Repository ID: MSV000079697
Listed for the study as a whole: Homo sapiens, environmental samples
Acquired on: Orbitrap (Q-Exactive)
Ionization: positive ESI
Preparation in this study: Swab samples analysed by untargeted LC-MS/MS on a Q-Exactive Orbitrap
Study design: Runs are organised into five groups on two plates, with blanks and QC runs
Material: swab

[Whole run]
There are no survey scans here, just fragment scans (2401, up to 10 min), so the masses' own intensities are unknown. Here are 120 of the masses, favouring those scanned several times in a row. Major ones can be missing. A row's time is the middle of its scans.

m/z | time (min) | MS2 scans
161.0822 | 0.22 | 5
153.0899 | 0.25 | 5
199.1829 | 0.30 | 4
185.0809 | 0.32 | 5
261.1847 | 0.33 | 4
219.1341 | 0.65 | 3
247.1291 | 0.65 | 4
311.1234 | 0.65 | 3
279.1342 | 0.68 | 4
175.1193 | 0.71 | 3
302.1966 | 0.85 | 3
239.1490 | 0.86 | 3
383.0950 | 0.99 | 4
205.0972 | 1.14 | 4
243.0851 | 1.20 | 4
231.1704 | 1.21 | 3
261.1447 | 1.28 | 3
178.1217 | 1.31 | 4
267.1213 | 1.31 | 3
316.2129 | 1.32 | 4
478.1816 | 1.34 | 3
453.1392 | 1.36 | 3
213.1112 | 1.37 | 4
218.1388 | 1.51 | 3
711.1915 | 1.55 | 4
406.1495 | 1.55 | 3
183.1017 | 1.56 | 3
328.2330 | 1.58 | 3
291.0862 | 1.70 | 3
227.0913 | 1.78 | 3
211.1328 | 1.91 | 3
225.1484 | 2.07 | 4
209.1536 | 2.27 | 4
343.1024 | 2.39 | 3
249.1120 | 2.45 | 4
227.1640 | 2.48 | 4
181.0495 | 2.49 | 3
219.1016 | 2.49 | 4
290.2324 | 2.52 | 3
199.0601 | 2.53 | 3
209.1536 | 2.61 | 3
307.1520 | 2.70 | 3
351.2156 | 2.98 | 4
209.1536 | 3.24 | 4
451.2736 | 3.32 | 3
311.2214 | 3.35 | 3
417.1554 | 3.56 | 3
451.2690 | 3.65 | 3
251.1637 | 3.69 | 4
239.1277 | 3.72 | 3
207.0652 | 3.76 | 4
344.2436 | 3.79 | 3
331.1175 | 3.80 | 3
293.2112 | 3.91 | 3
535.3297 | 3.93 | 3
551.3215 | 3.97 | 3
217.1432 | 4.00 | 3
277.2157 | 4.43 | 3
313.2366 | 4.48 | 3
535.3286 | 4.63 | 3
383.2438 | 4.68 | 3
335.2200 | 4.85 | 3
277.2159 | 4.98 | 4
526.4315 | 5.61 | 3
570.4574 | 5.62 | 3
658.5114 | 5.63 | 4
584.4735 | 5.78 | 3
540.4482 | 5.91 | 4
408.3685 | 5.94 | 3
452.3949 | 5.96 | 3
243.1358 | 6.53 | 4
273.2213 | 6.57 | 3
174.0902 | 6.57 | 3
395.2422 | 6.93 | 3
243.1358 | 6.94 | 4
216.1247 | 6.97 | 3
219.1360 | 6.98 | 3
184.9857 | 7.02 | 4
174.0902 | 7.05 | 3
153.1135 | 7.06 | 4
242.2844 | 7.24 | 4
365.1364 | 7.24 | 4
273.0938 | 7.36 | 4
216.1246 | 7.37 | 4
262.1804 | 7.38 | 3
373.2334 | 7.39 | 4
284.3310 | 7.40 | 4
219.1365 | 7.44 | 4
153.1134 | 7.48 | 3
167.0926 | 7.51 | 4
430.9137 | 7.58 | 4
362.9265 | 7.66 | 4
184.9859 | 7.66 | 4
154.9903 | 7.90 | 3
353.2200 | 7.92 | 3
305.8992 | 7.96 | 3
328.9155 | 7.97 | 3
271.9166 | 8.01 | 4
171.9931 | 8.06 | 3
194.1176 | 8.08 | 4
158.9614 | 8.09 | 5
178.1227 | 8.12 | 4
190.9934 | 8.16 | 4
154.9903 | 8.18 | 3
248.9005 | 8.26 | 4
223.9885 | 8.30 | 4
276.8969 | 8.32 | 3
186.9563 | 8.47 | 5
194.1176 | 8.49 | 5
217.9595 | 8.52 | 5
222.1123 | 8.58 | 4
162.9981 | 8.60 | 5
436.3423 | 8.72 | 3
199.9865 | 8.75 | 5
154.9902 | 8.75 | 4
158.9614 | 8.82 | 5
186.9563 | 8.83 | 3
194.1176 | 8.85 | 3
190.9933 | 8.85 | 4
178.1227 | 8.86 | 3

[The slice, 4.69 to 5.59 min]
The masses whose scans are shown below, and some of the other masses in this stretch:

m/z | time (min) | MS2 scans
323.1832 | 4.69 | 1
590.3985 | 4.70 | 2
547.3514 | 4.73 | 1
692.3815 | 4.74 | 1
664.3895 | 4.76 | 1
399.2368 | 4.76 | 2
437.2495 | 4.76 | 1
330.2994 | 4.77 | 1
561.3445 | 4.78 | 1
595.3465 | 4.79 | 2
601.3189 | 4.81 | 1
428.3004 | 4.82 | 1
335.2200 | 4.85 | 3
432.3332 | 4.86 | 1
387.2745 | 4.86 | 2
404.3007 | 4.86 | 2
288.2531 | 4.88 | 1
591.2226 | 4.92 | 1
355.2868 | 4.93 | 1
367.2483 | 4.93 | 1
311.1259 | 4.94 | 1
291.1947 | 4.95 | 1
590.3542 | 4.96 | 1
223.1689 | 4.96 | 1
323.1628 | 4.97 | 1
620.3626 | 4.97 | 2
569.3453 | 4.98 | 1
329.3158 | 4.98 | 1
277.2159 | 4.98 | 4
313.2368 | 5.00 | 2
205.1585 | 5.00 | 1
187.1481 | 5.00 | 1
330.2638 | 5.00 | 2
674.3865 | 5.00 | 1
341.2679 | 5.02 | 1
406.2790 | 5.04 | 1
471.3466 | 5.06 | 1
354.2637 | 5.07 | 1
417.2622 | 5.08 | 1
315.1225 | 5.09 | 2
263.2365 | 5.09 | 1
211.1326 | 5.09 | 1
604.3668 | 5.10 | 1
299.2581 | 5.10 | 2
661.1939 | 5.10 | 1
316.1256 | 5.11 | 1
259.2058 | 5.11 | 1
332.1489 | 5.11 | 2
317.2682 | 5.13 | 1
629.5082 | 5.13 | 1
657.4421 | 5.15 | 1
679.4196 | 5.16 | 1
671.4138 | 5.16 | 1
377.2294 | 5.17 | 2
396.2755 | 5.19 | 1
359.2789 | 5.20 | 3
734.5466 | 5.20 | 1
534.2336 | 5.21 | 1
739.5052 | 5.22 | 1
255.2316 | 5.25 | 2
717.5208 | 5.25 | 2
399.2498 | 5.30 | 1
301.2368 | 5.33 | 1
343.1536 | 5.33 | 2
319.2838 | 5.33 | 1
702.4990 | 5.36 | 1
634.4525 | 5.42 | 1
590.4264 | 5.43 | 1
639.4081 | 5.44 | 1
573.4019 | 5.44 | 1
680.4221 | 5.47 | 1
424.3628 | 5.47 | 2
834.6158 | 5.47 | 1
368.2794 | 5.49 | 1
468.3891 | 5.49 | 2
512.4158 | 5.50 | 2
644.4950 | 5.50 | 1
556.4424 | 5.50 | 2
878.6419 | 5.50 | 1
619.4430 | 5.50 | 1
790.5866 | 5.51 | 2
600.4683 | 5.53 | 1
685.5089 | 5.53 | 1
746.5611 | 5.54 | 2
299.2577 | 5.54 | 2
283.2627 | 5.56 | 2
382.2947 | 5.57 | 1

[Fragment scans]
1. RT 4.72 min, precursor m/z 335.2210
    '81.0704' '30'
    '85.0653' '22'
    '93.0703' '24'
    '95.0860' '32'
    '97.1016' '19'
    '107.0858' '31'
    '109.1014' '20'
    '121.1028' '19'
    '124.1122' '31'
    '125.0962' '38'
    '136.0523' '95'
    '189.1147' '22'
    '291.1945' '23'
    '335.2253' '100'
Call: Low-mass fragments fit 124.1122 C8H14N+, 109.1014 C8H13+, 107.0858 C8H11+, 97.1016 C7H13+, 95.0860 C7H11+, 93.0703 C7H9+, 85.0653 C5H9O+, 81.0704 C6H9+. Formula: undetermined. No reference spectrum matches.

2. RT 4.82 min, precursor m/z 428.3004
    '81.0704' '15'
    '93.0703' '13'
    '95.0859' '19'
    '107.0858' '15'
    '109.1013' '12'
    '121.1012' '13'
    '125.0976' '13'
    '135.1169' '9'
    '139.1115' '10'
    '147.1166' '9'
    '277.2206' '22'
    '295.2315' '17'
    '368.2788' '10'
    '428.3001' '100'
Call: Composition C23H42NO6+; not identified further. This scan alone may not settle the call. Confidence 0.95.
Annotated peaks: 81.0704 C6H9+; 93.0703 C7H9+; 95.0859 C7H11+; 107.0858 C8H11+; 109.1013 C8H13+; 121.1012 C9H13+; 135.1169 C10H15+; 139.1115 C9H15O+; 147.1166 C11H15+; 368.2788 C21H38NO4+ loss of C2H4O2; 428.3001 precursor

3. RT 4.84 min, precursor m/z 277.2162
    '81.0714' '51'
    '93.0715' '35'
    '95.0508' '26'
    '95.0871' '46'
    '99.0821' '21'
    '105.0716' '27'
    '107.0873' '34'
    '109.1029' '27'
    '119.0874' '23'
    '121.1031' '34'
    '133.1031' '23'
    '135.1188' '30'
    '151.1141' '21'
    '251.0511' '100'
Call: Formula: undetermined. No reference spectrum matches.

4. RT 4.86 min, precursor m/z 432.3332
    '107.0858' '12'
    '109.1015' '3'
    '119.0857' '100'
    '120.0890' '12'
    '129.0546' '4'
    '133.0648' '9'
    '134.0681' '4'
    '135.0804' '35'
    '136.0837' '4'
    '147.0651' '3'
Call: Low-mass fragments fit 119.0857 C9H11+, 107.0858 C8H11+. Candidate ion formulas, none certain: C23H46NO6+ 0.22. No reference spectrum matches.

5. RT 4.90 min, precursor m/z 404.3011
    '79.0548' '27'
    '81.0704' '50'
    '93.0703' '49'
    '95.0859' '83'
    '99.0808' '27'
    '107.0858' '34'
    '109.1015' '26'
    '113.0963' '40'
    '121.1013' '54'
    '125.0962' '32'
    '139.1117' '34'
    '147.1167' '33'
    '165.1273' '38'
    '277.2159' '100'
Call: A weak lead: MG 18:2;O2, C21H38O6, [M+NH4]+. Confidence 0.51.
Annotated peaks: 79.0548 C6H7+; 81.0704 C6H9+; 93.0703 C7H9+; 95.0859 C7H11+; 99.0808 C6H11O+; 107.0858 C8H11+; 109.1015 C8H13+; 113.0963 C7H13O+; 121.1013 C9H13+; 139.1117 C9H15O+; 147.1167 C11H15+; 165.1273 C11H17O+; 277.2159 C18H29O2+

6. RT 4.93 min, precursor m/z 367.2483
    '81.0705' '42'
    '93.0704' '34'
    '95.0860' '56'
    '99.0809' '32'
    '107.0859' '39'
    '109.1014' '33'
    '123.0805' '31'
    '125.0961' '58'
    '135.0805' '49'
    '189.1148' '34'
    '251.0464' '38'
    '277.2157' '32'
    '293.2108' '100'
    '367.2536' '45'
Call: Ion formula probably C21H35O5+. Confidence 0.85.
Annotated peaks: 81.0705 C6H9+; 93.0704 C7H9+; 95.0860 C7H11+; 99.0809 C6H11O+; 107.0859 C8H11+; 109.1014 C8H13+; 135.0805 C9H11O+; 277.2157 C18H29O2+ loss of C3H6O3; 293.2108 C18H29O3+ loss of C3H6O2

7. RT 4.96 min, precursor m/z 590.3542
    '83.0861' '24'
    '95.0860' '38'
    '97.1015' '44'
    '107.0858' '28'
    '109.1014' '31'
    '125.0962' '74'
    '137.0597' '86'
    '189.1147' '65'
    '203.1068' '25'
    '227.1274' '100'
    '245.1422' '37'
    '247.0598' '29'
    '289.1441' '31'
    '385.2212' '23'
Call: Composition C29H52NO11+; not identified further. Confidence 0.93.
Annotated peaks: 83.0861 C6H11+; 95.0860 C7H11+; 97.1015 C7H13+; 107.0858 C8H11+; 109.1014 C8H13+; 137.0597 C8H9O2+; 189.1147 C12H15NO+•; 203.1068 C13H15O2+; 227.1274 C12H19O4+; 245.1422 C15H19NO2+•; 247.0598 C13H11O5+; 289.1441 C17H21O4+; 385.2212 C20H33O7+

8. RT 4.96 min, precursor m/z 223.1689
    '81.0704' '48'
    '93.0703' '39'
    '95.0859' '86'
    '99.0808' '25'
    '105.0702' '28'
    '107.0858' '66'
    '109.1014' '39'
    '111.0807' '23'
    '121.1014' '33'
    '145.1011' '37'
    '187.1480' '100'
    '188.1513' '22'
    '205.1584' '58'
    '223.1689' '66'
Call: Ion C14H23O2+, likely [M+H]+ of C14H22O2; structure open. Confidence 0.74.
Annotated peaks: 81.0704 C6H9+ loss of C8H14O2; 93.0703 C7H9+ loss of C7H14O2; 95.0859 C7H11+ loss of C7H12O2; 99.0808 C6H11O+ loss of C8H12O; 105.0702 C8H9+ loss of C6H14O2; 107.0858 C8H11+ loss of C6H12O2; 109.1014 C8H13+ loss of C6H10O2; 111.0807 C7H11O+ loss of C7H12O; 121.1014 C9H13+ loss of C5H10O2; 145.1011 C11H13+; 187.1480 C14H19+ loss of 2 H2O; 205.1584 C14H21O+ loss of H2O; 223.1689 precursor

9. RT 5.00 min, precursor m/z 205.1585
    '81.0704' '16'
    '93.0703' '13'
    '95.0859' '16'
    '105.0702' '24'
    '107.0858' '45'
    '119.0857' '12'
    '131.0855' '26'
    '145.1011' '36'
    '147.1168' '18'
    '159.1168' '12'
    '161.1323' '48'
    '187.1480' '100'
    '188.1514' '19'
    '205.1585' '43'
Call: Appears at about the same time as scan 8, and together they fit one molecule, C14H22O2, as [M+H]+ there and [M+H-H2O]+ here. The ion is then C14H21O+.
Annotated peaks: 81.0704 C6H9+ loss of C8H12O; 93.0703 C7H9+ loss of C7H12O; 95.0859 C7H11+ loss of C7H10O; 105.0702 C8H9+ loss of C6H12O; 107.0858 C8H11+ loss of C6H10O; 119.0857 C9H11+ loss of C5H10O; 131.0855 C10H11+ loss of C4H10O; 145.1011 C11H13+ loss of C3H8O; 147.1168 C11H15+ loss of C3H6O; 159.1168 C12H15+ loss of C2H6O; 161.1323 C12H17+ loss of C2H4O; 187.1480 C14H19+ loss of H2O; 205.1585 precursor

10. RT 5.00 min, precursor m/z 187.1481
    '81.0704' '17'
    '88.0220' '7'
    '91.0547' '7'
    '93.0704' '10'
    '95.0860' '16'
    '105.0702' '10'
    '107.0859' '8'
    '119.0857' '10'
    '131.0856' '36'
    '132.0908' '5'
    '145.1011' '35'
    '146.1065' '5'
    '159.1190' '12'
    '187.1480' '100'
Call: Appears at about the same time as scan 8, and the two masses fit one molecule, C14H22O2, as [M+H]+ there and [M+H-2H2O]+ here. That would make the ion C14H19+.
Annotated peaks: 81.0704 C6H9+ loss of C8H10; 91.0547 C7H7+ loss of C7H12; 93.0704 C7H9+ loss of C7H10; 95.0860 C7H11+ loss of C7H8; 105.0702 C8H9+ loss of C6H10; 107.0859 C8H11+ loss of C6H8; 119.0857 C9H11+ loss of C5H8; 131.0856 C10H11+ loss of C4H8; 145.1011 C11H13+ loss of C3H6; 187.1480 precursor

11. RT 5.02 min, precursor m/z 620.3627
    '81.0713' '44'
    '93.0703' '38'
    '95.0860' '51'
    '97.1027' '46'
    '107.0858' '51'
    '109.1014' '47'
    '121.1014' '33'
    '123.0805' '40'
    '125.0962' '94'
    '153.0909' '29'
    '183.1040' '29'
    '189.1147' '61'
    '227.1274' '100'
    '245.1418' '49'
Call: Ion formula probably C30H54NO12+. Confidence 0.88.
Annotated peaks: 93.0703 C7H9+; 95.0860 C7H11+; 107.0858 C8H11+; 109.1014 C8H13+; 121.1014 C9H13+; 153.0909 C9H13O2+; 183.1040 C13H13N+•; 189.1147 C12H15NO+•; 227.1274 C12H19O4+; 245.1418 C15H19NO2+•

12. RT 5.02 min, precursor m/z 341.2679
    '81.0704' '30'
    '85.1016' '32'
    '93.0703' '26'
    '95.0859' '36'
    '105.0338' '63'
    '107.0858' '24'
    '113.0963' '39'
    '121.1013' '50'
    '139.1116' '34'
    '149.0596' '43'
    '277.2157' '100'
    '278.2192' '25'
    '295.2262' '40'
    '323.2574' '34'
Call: Ion C20H37O4+, likely [M+H]+ of C20H36O4; structure open. Confidence 0.93.
Annotated peaks: 81.0704 C6H9+; 85.1016 C6H13+; 93.0703 C7H9+; 95.0859 C7H11+; 105.0338 C7H5O+; 107.0858 C8H11+; 113.0963 C7H13O+; 121.1013 C9H13+; 139.1116 C9H15O+; 149.0596 C9H9O2+; 277.2157 C18H29O2+; 295.2262 C18H31O3+ loss of C2H6O; 323.2574 C20H35O3+ loss of H2O

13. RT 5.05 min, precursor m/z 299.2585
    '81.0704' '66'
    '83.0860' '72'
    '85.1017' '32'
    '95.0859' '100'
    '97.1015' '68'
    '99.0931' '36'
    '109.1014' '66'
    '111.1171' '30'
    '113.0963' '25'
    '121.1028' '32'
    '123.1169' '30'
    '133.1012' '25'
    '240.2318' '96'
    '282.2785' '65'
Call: Ion C18H35O3+, likely [M+H]+ of C18H34O3; structure open. Confidence 0.77.
Annotated peaks: 81.0704 C6H9+; 83.0860 C6H11+; 85.1017 C6H13+; 95.0859 C7H11+; 97.1015 C7H13+; 109.1014 C8H13+ loss of C10H22O3; 111.1171 C8H15+ loss of C10H20O3; 113.0963 C7H13O+ loss of C11H22O2; 123.1169 C9H15+ loss of C9H20O3; 133.1012 C10H13+
Candidates for C18H34O3 [M+H]+, with the chance of each: FA 18:1+1O, CCCCCCCCC1OC1CCCCCCCC(=O)O (30%); 10-Oxooctadecanoic acid, CCCCCCCCC(=O)CCCCCCCCC(=O)O (5%); 12-Oxooctadecanoic acid, CCCCCCC(=O)CCCCCCCCCCC(=O)O (4%); something else (61%)

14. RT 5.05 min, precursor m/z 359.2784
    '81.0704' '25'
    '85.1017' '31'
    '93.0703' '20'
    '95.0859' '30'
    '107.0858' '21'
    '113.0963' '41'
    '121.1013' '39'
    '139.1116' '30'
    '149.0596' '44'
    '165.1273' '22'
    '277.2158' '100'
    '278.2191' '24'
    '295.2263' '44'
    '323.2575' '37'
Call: A weak lead: FA 18:1;O3 ethyl ester, C20H38O5, [M+H]+. Confidence 0.51.
Annotated peaks: 81.0704 C6H9+; 85.1017 C6H13+; 93.0703 C7H9+; 95.0859 C7H11+; 107.0858 C8H11+; 113.0963 C7H13O+; 121.1013 C9H13+; 139.1116 C9H15O+; 149.0596 C9H9O2+; 165.1273 C11H17O+; 277.2158 C18H29O2+; 295.2263 C18H31O3+; 323.2575 C20H35O3+ loss of 2 H2O

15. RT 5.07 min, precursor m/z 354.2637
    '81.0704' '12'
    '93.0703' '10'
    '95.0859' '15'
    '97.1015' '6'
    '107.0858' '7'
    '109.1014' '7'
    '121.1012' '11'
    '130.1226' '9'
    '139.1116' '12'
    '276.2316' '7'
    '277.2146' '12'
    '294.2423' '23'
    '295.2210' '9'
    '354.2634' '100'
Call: Composition C20H36NO4+; not identified further. Confidence 0.99.
Annotated peaks: 81.0704 C6H9+; 93.0703 C7H9+; 95.0859 C7H11+; 97.1015 C7H13+; 107.0858 C8H11+; 109.1014 C8H13+; 121.1012 C9H13+; 130.1226 C7H16NO+; 139.1116 C9H15O+; 276.2316 C18H30NO+ loss of C2H6O3; 294.2423 C18H32NO2+ loss of C2H4O2; 354.2634 precursor

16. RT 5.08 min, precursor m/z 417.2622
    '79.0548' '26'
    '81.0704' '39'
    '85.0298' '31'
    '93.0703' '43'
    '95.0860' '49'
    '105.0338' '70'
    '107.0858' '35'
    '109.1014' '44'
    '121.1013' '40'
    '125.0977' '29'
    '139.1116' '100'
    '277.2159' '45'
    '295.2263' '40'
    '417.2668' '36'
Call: Ion formula probably C25H37O5+. Confidence 0.68.
Annotated peaks: 79.0548 C6H7+; 81.0704 C6H9+; 93.0703 C7H9+; 95.0860 C7H11+; 105.0338 C7H5O+; 107.0858 C8H11+; 109.1014 C8H13+; 121.1013 C9H13+; 139.1116 C9H15O+; 277.2159 C18H29O2+ loss of C7H8O3; 295.2263 C18H31O3+ loss of C7H6O2; 417.2668 precursor

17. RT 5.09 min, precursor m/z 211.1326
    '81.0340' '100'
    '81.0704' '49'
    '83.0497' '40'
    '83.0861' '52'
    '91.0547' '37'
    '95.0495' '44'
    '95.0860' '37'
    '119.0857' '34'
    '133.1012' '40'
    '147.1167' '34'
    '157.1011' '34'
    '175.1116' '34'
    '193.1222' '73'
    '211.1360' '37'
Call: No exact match. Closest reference: Brassylic acid, O=C(O)CCCCCCCCCCCC(=O)O ([M+H-H2O]+ 227.1642), shifted by -16.0313 (-CH4). 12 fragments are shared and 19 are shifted. Ion formula C12H19O3+. The scaffold is a hypothesis.
Annotated peaks: 81.0340 C5H5O+ loss of C7H14O2; 81.0704 C6H9+ loss of C6H10O3; 83.0497 C5H7O+ loss of C7H12O2; 83.0861 C6H11+ loss of C6H8O3; 91.0547 C7H7+ loss of C5H12O3; 95.0495 C6H7O+ loss of C6H12O2; 95.0860 C7H11+ loss of C5H8O3; 119.0857 C9H11+ loss of C3H8O3; 133.1012 C10H13+ loss of C2H6O3; 147.1167 C11H15+ loss of CH2O2 + H2O; 157.1011 C12H13+ loss of 3 H2O; 175.1116 C12H15O+ loss of 2 H2O; 193.1222 C12H17O2+ loss of H2O

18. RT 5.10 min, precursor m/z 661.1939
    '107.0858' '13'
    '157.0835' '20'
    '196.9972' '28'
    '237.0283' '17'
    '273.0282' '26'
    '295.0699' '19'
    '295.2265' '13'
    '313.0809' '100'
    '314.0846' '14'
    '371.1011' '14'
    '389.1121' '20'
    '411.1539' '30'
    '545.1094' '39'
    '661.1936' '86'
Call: Low-mass fragments fit 107.0858 C8H11+. Formula: undetermined. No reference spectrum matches.

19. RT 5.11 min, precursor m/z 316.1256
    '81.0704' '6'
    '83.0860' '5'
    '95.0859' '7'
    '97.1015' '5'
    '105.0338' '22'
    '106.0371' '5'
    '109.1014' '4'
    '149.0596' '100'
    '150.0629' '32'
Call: Tentatively Diethylene glycol dibenzoate, O=C(OCCOCCOC(=O)c1ccccc1)c1ccccc1 or a related isomer (C18H18O5, [M+H]+). The selected precursor is its M+1 isotope peak. Confidence 0.51.

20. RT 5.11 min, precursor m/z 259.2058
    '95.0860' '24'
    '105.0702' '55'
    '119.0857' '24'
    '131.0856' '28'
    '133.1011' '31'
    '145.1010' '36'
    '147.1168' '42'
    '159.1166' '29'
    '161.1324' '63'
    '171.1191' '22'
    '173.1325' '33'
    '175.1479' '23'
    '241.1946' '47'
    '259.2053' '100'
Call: Composition C18H27O+; not identified further. Confidence 1.00. Class: Fatty Acyls.
Annotated peaks: 95.0860 C7H11+ loss of C11H16O; 105.0702 C8H9+ loss of C10H18O; 119.0857 C9H11+ loss of C9H16O; 131.0856 C10H11+ loss of C8H16O; 133.1011 C10H13+ loss of C8H14O; 145.1010 C11H13+ loss of C7H14O; 147.1168 C11H15+ loss of C7H12O; 159.1166 C12H15+ loss of C6H12O; 161.1324 C12H17+ loss of C6H10O; 173.1325 C13H17+ loss of C5H10O; 175.1479 C13H19+ loss of C5H8O; 241.1946 C18H25+ loss of H2O; 259.2053 precursor

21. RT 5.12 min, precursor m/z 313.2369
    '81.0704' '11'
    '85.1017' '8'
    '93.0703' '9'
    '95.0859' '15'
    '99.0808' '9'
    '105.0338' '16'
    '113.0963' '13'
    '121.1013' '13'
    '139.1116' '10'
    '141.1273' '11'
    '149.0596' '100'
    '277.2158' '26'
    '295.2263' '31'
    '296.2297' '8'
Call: Ion C18H33O4+, likely [M+H]+ of C18H32O4; structure open. Confidence 0.76.
Annotated peaks: 81.0704 C6H9+; 85.1017 C6H13+; 93.0703 C7H9+; 95.0859 C7H11+; 99.0808 C6H11O+; 105.0338 C7H5O+; 113.0963 C7H13O+; 121.1013 C9H13+ loss of C9H20O4; 139.1116 C9H15O+ loss of C9H18O3; 141.1273 C9H17O+ loss of C9H16O3; 149.0596 C9H9O2+; 277.2158 C18H29O2+ loss of 2 H2O; 295.2263 C18H31O3+ loss of H2O

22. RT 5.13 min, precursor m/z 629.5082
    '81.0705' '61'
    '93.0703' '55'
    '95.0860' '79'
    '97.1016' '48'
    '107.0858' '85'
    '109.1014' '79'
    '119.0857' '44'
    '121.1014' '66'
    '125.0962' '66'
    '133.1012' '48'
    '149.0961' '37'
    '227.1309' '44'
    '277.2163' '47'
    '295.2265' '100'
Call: Low-mass fragments fit 149.0961 C10H13O+, 133.1012 C10H13+, 121.1014 C9H13+, 119.0857 C9H11+, 109.1014 C8H13+, 107.0858 C8H11+, 97.1016 C7H13+, 95.0860 C7H11+, 93.0703 C7H9+, 81.0705 C6H9+. Candidate ion formulas, none certain: C35H69N2O7+ 0.21. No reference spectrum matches.

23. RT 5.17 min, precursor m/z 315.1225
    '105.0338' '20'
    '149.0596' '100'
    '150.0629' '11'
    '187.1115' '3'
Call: [M+H]+ of C18H18O5; probably Diethylene glycol dibenzoate, O=C(OCCOCCOC(=O)c1ccccc1)c1ccccc1 or a near isomer. Confidence 0.89.
Annotated peaks: 105.0338 C7H5O+; 149.0596 C9H9O2+ loss of C9H10O3
Candidates for C18H18O5 [M+H]+, with the chance of each: Diethylene glycol dibenzoate, O=C(OCCOCCOC(=O)c1ccccc1)c1ccccc1 (42%); something else (58%)

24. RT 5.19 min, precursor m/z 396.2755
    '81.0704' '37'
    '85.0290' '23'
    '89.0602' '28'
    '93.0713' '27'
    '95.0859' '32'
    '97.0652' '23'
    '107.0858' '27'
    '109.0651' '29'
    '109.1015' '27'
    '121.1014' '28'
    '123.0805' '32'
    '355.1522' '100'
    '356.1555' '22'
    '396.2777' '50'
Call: Ion formula probably C22H38NO5+. Confidence 0.83.
Annotated peaks: 81.0704 C6H9+; 85.0290 C4H5O2+; 95.0859 C7H11+; 97.0652 C6H9O+; 107.0858 C8H11+; 109.0651 C7H9O+; 109.1015 C8H13+; 121.1014 C9H13+; 396.2777 precursor

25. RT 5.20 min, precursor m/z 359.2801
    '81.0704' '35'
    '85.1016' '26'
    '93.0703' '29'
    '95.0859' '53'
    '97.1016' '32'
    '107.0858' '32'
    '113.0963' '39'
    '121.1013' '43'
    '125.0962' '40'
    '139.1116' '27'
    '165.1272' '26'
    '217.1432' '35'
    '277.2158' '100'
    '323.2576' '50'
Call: A weak lead: FA 18:1;O3 ethyl ester, C20H38O5, [M+H]+. Confidence 0.50.
Annotated peaks: 81.0704 C6H9+; 85.1016 C6H13+; 93.0703 C7H9+; 95.0859 C7H11+; 97.1016 C7H13+; 107.0858 C8H11+; 113.0963 C7H13O+; 121.1013 C9H13+; 139.1116 C9H15O+; 165.1272 C11H17O+; 217.1432 C11H21O4+ loss of C9H18O; 277.2158 C18H29O2+; 323.2576 C20H35O3+ loss of 2 H2O

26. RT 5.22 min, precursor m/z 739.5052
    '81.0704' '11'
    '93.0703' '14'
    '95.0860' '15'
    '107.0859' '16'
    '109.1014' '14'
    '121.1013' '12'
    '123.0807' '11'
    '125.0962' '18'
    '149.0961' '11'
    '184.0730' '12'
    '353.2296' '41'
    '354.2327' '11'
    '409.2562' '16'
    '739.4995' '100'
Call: Low-mass fragments fit 121.1013 C9H13+, 109.1014 C8H13+, 107.0859 C8H11+, 95.0860 C7H11+, 93.0703 C7H9+, 81.0704 C6H9+. Formula: undetermined. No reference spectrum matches.

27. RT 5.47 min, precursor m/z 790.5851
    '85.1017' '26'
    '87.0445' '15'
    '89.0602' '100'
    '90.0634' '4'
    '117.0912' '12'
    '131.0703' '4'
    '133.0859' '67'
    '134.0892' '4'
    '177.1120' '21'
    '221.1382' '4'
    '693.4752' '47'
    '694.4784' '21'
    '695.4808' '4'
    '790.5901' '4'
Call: Tentatively CCCCCCCCCCCCCOCCOCCOCCOCCOCCOCCOCCOCCOCCOCCOCCOCCOCCO or a related isomer (C39H80O14, [M+NH4]+). Confidence 0.52. Class: Organooxygen compounds.
Annotated peaks: 85.1017 C6H13+; 87.0445 C4H7O2+; 89.0602 C4H9O2+; 117.0912 C6H13O2+; 131.0703 C6H11O3+; 133.0859 C6H13O3+; 177.1120 C8H17O4+; 221.1382 C10H21O5+; 790.5901 precursor
Candidates for C39H80O14 [M+NH4]+, with the chance of each: CCCCCCCCCCCCCOCCOCCOCCOCCOCCOCCOCCOCCOCCOCCOCCOCCOCCO (34%); CC(C)CCCCCCCCCCOCCOCCOCCOCCOCCOCCOCCOCCOCCOCCOCCOCCOCCO (5%); something else (61%)

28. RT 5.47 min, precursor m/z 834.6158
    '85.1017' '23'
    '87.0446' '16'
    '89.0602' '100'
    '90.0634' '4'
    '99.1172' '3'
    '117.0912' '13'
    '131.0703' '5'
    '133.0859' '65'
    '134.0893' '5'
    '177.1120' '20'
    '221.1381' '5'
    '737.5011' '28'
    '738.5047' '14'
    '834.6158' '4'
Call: Tentatively CCCCCCCCCCCCCOCCOCCOCCOCCOCCOCCOCCOCCOCCOCCOCCOCCOCCOCCO or a related isomer (C41H84O15, [M+NH4]+). Confidence 0.51. Class: Organooxygen compounds.
Annotated peaks: 85.1017 C6H13+; 87.0446 C4H7O2+; 89.0602 C4H9O2+; 117.0912 C6H13O2+; 131.0703 C6H11O3+; 133.0859 C6H13O3+; 177.1120 C8H17O4+; 221.1381 C10H21O5+; 834.6158 precursor
Candidates for C41H84O15 [M+NH4]+, with the chance of each: CCCCCCCCCCCCCOCCOCCOCCOCCOCCOCCOCCOCCOCCOCCOCCOCCOCCOCCO (37%); CC(C)CCCCCCCCCCOCCOCCOCCOCCOCCOCCOCCOCCOCCOCCOCCOCCOCCOCCO (5%); something else (58%)

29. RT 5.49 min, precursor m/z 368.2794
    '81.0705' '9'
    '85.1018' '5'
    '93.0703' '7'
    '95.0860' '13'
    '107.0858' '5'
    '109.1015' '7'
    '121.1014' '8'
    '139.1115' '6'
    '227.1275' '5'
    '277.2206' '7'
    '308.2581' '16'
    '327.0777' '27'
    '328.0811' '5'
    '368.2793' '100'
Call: Ion formula probably C21H38NO4+. Confidence 0.63.
Annotated peaks: 81.0705 C6H9+; 85.1018 C6H13+; 93.0703 C7H9+; 95.0860 C7H11+; 107.0858 C8H11+; 109.1015 C8H13+; 121.1014 C9H13+; 139.1115 C9H15O+; 227.1275 C12H19O4+ loss of C9H19N; 308.2581 C19H34NO2+ loss of C2H4O2; 368.2793 precursor

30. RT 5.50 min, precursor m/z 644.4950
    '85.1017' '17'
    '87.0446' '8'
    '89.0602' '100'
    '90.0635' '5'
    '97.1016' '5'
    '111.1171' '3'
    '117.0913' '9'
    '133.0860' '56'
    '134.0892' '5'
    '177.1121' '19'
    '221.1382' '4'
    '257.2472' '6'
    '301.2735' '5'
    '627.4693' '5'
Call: Tentatively CCCCCCCCCCCCOCCOCCOCCOCCOCCOCCOCCOCCOCCOCCO or a related isomer (C32H66O11, [M+NH4]+). Confidence 0.66. Class: Organooxygen compounds.
Annotated peaks: 85.1017 C6H13+; 87.0446 C4H7O2+; 89.0602 C4H9O2+; 97.1016 C7H13+; 117.0913 C6H13O2+; 133.0860 C6H13O3+; 177.1121 C8H17O4+; 257.2472 C16H33O2+; 301.2735 C18H37O3+; 627.4693 C32H67O11+ loss of NH3

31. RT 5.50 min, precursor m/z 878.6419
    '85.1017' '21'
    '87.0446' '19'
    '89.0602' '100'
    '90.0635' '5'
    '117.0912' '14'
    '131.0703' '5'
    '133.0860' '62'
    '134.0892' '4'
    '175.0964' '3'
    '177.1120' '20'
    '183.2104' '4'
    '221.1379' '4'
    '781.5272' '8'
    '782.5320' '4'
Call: Ion C43H92NO16+, likely [M+NH4]+ of C43H88O16; structure open. Confidence 0.71.
Annotated peaks: 85.1017 C6H13+; 87.0446 C4H7O2+; 89.0602 C4H9O2+; 117.0912 C6H13O2+; 131.0703 C6H11O3+; 133.0860 C6H13O3+; 177.1120 C8H17O4+; 221.1379 C10H21O5+
Candidates for C43H88O16 [M+NH4]+, with the chance of each: CCCCCCCCCCCCCOCCOCCOCCOCCOCCOCCOCCOCCOCCOCCOCCOCCOCCOCCOCCO (36%); CC(C)CCCCCCCCCCOCCOCCOCCOCCOCCOCCOCCOCCOCCOCCOCCOCCOCCOCCOCCO (7%); something else (57%)

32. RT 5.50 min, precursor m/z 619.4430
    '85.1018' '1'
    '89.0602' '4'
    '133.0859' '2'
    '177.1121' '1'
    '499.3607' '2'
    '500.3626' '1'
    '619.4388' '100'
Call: Low-mass fragments fit 133.0859 C6H13O3+, 89.0602 C4H9O2+, 85.1018 C6H13+. Formula: undetermined. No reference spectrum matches.

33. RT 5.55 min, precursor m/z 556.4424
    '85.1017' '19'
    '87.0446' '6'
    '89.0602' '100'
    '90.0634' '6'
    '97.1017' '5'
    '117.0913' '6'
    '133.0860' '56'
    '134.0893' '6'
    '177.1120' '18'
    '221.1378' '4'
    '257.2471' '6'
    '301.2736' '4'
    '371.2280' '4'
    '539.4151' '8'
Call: Tentatively Octaethylene glycol monododecyl ether, CCCCCCCCCCCCOCCOCCOCCOCCOCCOCCOCCOCCO or a related isomer (C28H58O9, [M+NH4]+). Confidence 0.58. Class: Organooxygen compounds.
Annotated peaks: 85.1017 C6H13+; 87.0446 C4H7O2+; 89.0602 C4H9O2+; 97.1017 C7H13+; 117.0913 C6H13O2+; 133.0860 C6H13O3+; 177.1120 C8H17O4+; 257.2471 C16H33O2+; 301.2736 C18H37O3+; 371.2280 C16H35O9+ loss of C12H27N; 539.4151 C28H59O9+ loss of NH3

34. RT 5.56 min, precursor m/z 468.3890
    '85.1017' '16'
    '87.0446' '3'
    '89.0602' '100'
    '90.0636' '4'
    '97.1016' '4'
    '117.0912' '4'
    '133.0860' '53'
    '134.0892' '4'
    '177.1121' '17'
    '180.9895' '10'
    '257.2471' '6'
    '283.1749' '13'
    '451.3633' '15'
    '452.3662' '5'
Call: Ion C24H54NO7+, likely [M+NH4]+ of C24H50O7; structure open. Confidence 0.80. Class: Organooxygen compounds.
Annotated peaks: 85.1017 C6H13+; 97.1016 C7H13+; 257.2471 C16H33O2+; 283.1749 C12H27O7+ loss of C12H27N; 451.3633 C24H51O7+ loss of NH3
Candidates for C24H50O7 [M+NH4]+, with the chance of each: Hexaethylene glycol monododecyl ether, CCCCCCCCCCCCOCCOCCOCCOCCOCCOCCO (38%); CCCCCCCCCCC(C)OCCOCCOCCOCCOCCOCCO (in silico) (5%); something else (57%)

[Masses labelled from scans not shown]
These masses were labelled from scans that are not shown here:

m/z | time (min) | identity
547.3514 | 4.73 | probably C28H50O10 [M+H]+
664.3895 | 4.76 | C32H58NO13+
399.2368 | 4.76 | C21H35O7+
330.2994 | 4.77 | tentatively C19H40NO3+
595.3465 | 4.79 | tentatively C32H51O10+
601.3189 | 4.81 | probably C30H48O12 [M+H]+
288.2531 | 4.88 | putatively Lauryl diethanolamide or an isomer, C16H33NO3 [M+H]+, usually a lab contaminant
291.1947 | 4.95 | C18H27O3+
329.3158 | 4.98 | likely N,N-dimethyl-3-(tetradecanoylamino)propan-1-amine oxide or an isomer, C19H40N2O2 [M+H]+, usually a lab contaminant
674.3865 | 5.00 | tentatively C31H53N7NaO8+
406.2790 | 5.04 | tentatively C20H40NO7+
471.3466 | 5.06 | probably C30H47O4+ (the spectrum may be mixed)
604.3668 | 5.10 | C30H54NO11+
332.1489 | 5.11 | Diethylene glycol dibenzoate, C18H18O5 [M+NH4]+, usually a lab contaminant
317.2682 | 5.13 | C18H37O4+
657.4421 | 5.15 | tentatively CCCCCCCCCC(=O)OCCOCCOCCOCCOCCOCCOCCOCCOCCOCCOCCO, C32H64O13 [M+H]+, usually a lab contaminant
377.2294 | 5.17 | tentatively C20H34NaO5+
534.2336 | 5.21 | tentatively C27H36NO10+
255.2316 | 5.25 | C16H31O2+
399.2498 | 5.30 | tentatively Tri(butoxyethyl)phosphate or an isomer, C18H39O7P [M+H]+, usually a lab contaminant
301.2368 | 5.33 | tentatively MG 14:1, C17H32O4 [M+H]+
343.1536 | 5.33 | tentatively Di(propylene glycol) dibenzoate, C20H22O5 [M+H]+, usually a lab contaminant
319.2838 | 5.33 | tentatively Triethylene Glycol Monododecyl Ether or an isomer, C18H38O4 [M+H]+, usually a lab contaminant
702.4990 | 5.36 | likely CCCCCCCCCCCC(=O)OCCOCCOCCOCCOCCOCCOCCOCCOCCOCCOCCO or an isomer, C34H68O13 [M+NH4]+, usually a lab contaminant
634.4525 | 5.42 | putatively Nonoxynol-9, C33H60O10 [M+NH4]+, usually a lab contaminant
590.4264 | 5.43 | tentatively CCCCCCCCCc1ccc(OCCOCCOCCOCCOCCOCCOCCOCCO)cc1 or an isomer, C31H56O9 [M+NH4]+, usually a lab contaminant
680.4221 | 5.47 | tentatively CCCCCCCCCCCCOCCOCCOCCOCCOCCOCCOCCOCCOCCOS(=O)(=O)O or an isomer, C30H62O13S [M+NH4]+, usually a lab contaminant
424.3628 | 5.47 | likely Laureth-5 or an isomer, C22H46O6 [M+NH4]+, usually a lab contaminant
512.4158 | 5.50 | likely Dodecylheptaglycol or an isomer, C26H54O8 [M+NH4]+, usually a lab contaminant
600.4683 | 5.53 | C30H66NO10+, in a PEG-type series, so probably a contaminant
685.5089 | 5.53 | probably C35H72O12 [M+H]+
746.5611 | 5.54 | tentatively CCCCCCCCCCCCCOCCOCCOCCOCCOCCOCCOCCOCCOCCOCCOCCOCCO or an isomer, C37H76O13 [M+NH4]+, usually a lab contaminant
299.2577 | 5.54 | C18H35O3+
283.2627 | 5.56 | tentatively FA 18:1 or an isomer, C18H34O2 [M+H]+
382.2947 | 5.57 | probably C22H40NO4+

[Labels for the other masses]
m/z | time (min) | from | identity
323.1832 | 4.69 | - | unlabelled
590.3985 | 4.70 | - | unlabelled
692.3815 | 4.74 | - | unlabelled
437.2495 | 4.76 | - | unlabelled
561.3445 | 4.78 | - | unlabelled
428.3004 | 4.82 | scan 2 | probably C23H42NO6+
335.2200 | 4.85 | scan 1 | unlabelled
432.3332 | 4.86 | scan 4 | unlabelled
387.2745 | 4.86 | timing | probably [M+H]+ of the molecule that gives 404.3007 (tentatively MG 18:2;O2)
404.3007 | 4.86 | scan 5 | tentatively MG 18:2;O2, C21H38O6 [M+NH4]+
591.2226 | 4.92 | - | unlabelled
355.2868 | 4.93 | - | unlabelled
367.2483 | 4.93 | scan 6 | tentatively C21H35O5+
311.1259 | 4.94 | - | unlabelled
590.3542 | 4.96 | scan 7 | C29H52NO11+
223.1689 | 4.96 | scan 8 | probably C14H22O2 [M+H]+
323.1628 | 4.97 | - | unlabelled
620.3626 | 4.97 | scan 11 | tentatively C30H54NO12+
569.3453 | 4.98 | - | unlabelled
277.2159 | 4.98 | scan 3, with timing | probably [M+H-2H2O]+ of the molecule that gives 313.2368 (C18H32O4)
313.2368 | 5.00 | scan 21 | probably C18H32O4 [M+H]+
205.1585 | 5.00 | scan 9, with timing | probably [M+H-H2O]+ of the molecule that gives 223.1689 (C14H22O2)
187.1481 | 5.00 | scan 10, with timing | probably [M+H-2H2O]+ of the molecule that gives 223.1689 (C14H22O2)
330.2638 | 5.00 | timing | probably [M+NH4]+ of the molecule that gives 313.2368 (C18H32O4)
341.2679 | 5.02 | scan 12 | probably C20H36O4 [M+H]+
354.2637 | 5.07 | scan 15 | C20H36NO4+
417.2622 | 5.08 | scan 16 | tentatively C25H37O5+
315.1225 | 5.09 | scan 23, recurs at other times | likely Diethylene glycol dibenzoate or an isomer, C18H18O5 [M+H]+, usually a lab contaminant (perhaps background, or a peak's tail)
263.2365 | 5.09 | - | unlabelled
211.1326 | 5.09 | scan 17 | C12H19O3+
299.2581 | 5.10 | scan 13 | probably C18H34O3 [M+H]+
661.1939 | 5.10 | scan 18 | unlabelled
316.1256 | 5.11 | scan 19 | perhaps an isotope peak of C18H19O5+
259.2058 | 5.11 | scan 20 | C18H27O+
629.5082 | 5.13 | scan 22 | unlabelled
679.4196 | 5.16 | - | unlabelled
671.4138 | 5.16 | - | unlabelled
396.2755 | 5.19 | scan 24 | tentatively C22H38NO5+
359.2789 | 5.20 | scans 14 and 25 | tentatively FA 18:1;O3 ethyl ester, C20H38O5 [M+H]+
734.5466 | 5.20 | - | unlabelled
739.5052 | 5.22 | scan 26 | unlabelled
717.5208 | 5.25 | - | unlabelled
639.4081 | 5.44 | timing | probably [M+Na]+ of the molecule that gives 634.4525 (putatively Nonoxynol-9), usually a lab contaminant
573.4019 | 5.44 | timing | probably [M+H]+ of the molecule that gives 590.4264 (tentatively CCCCCCCCCc1ccc(OCCOCCOCCOCCOCCOCCOCCOCCO)cc1 or an isomer), usually a lab contaminant
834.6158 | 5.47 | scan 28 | tentatively CCCCCCCCCCCCCOCCOCCOCCOCCOCCOCCOCCOCCOCCOCCOCCOCCOCCOCCO or an isomer, C41H84O15 [M+NH4]+, usually a lab contaminant
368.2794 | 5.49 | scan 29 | tentatively C21H38NO4+
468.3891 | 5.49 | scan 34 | probably C24H50O7 [M+NH4]+, in a PEG-type series, so probably a contaminant
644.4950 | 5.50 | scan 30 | tentatively CCCCCCCCCCCCOCCOCCOCCOCCOCCOCCOCCOCCOCCOCCO or an isomer, C32H66O11 [M+NH4]+, usually a lab contaminant
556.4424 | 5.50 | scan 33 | tentatively Octaethylene glycol monododecyl ether or an isomer, C28H58O9 [M+NH4]+, usually a lab contaminant
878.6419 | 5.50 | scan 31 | probably C43H88O16 [M+NH4]+
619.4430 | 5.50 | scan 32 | unlabelled
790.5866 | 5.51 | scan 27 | tentatively CCCCCCCCCCCCCOCCOCCOCCOCCOCCOCCOCCOCCOCCOCCOCCOCCOCCO or an isomer, C39H80O14 [M+NH4]+, usually a lab contaminant

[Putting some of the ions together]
- At 4.86 min, 2 masses probably come from one molecule, tentatively MG 18:2;O2 (C21H38O6): 404.3007 [M+NH4]+ and 387.2745 [M+H]+.
- At 4.96 min, 3 masses probably come from one molecule, C14H22O2: 223.1689 [M+H]+, 205.1585 [M+H-H2O]+ and 187.1481 [M+H-2H2O]+.
- At 5.00 min, 3 masses probably come from one molecule, C18H32O4: 313.2368 [M+H]+, 330.2638 [M+NH4]+ and 277.2159 [M+H-2H2O]+.
- At 5.42 min, 2 masses probably come from one molecule, putatively Nonoxynol-9 (C33H60O10), usually a lab contaminant: 634.4525 [M+NH4]+ and 639.4081 [M+Na]+.
- At 5.43 min, 2 masses probably come from one molecule, tentatively CCCCCCCCCc1ccc(OCCOCCOCCOCCOCCOCCOCCOCCO)cc1 or an isomer (C31H56O9), usually a lab contaminant: 590.4264 [M+NH4]+ and 573.4019 [M+H]+.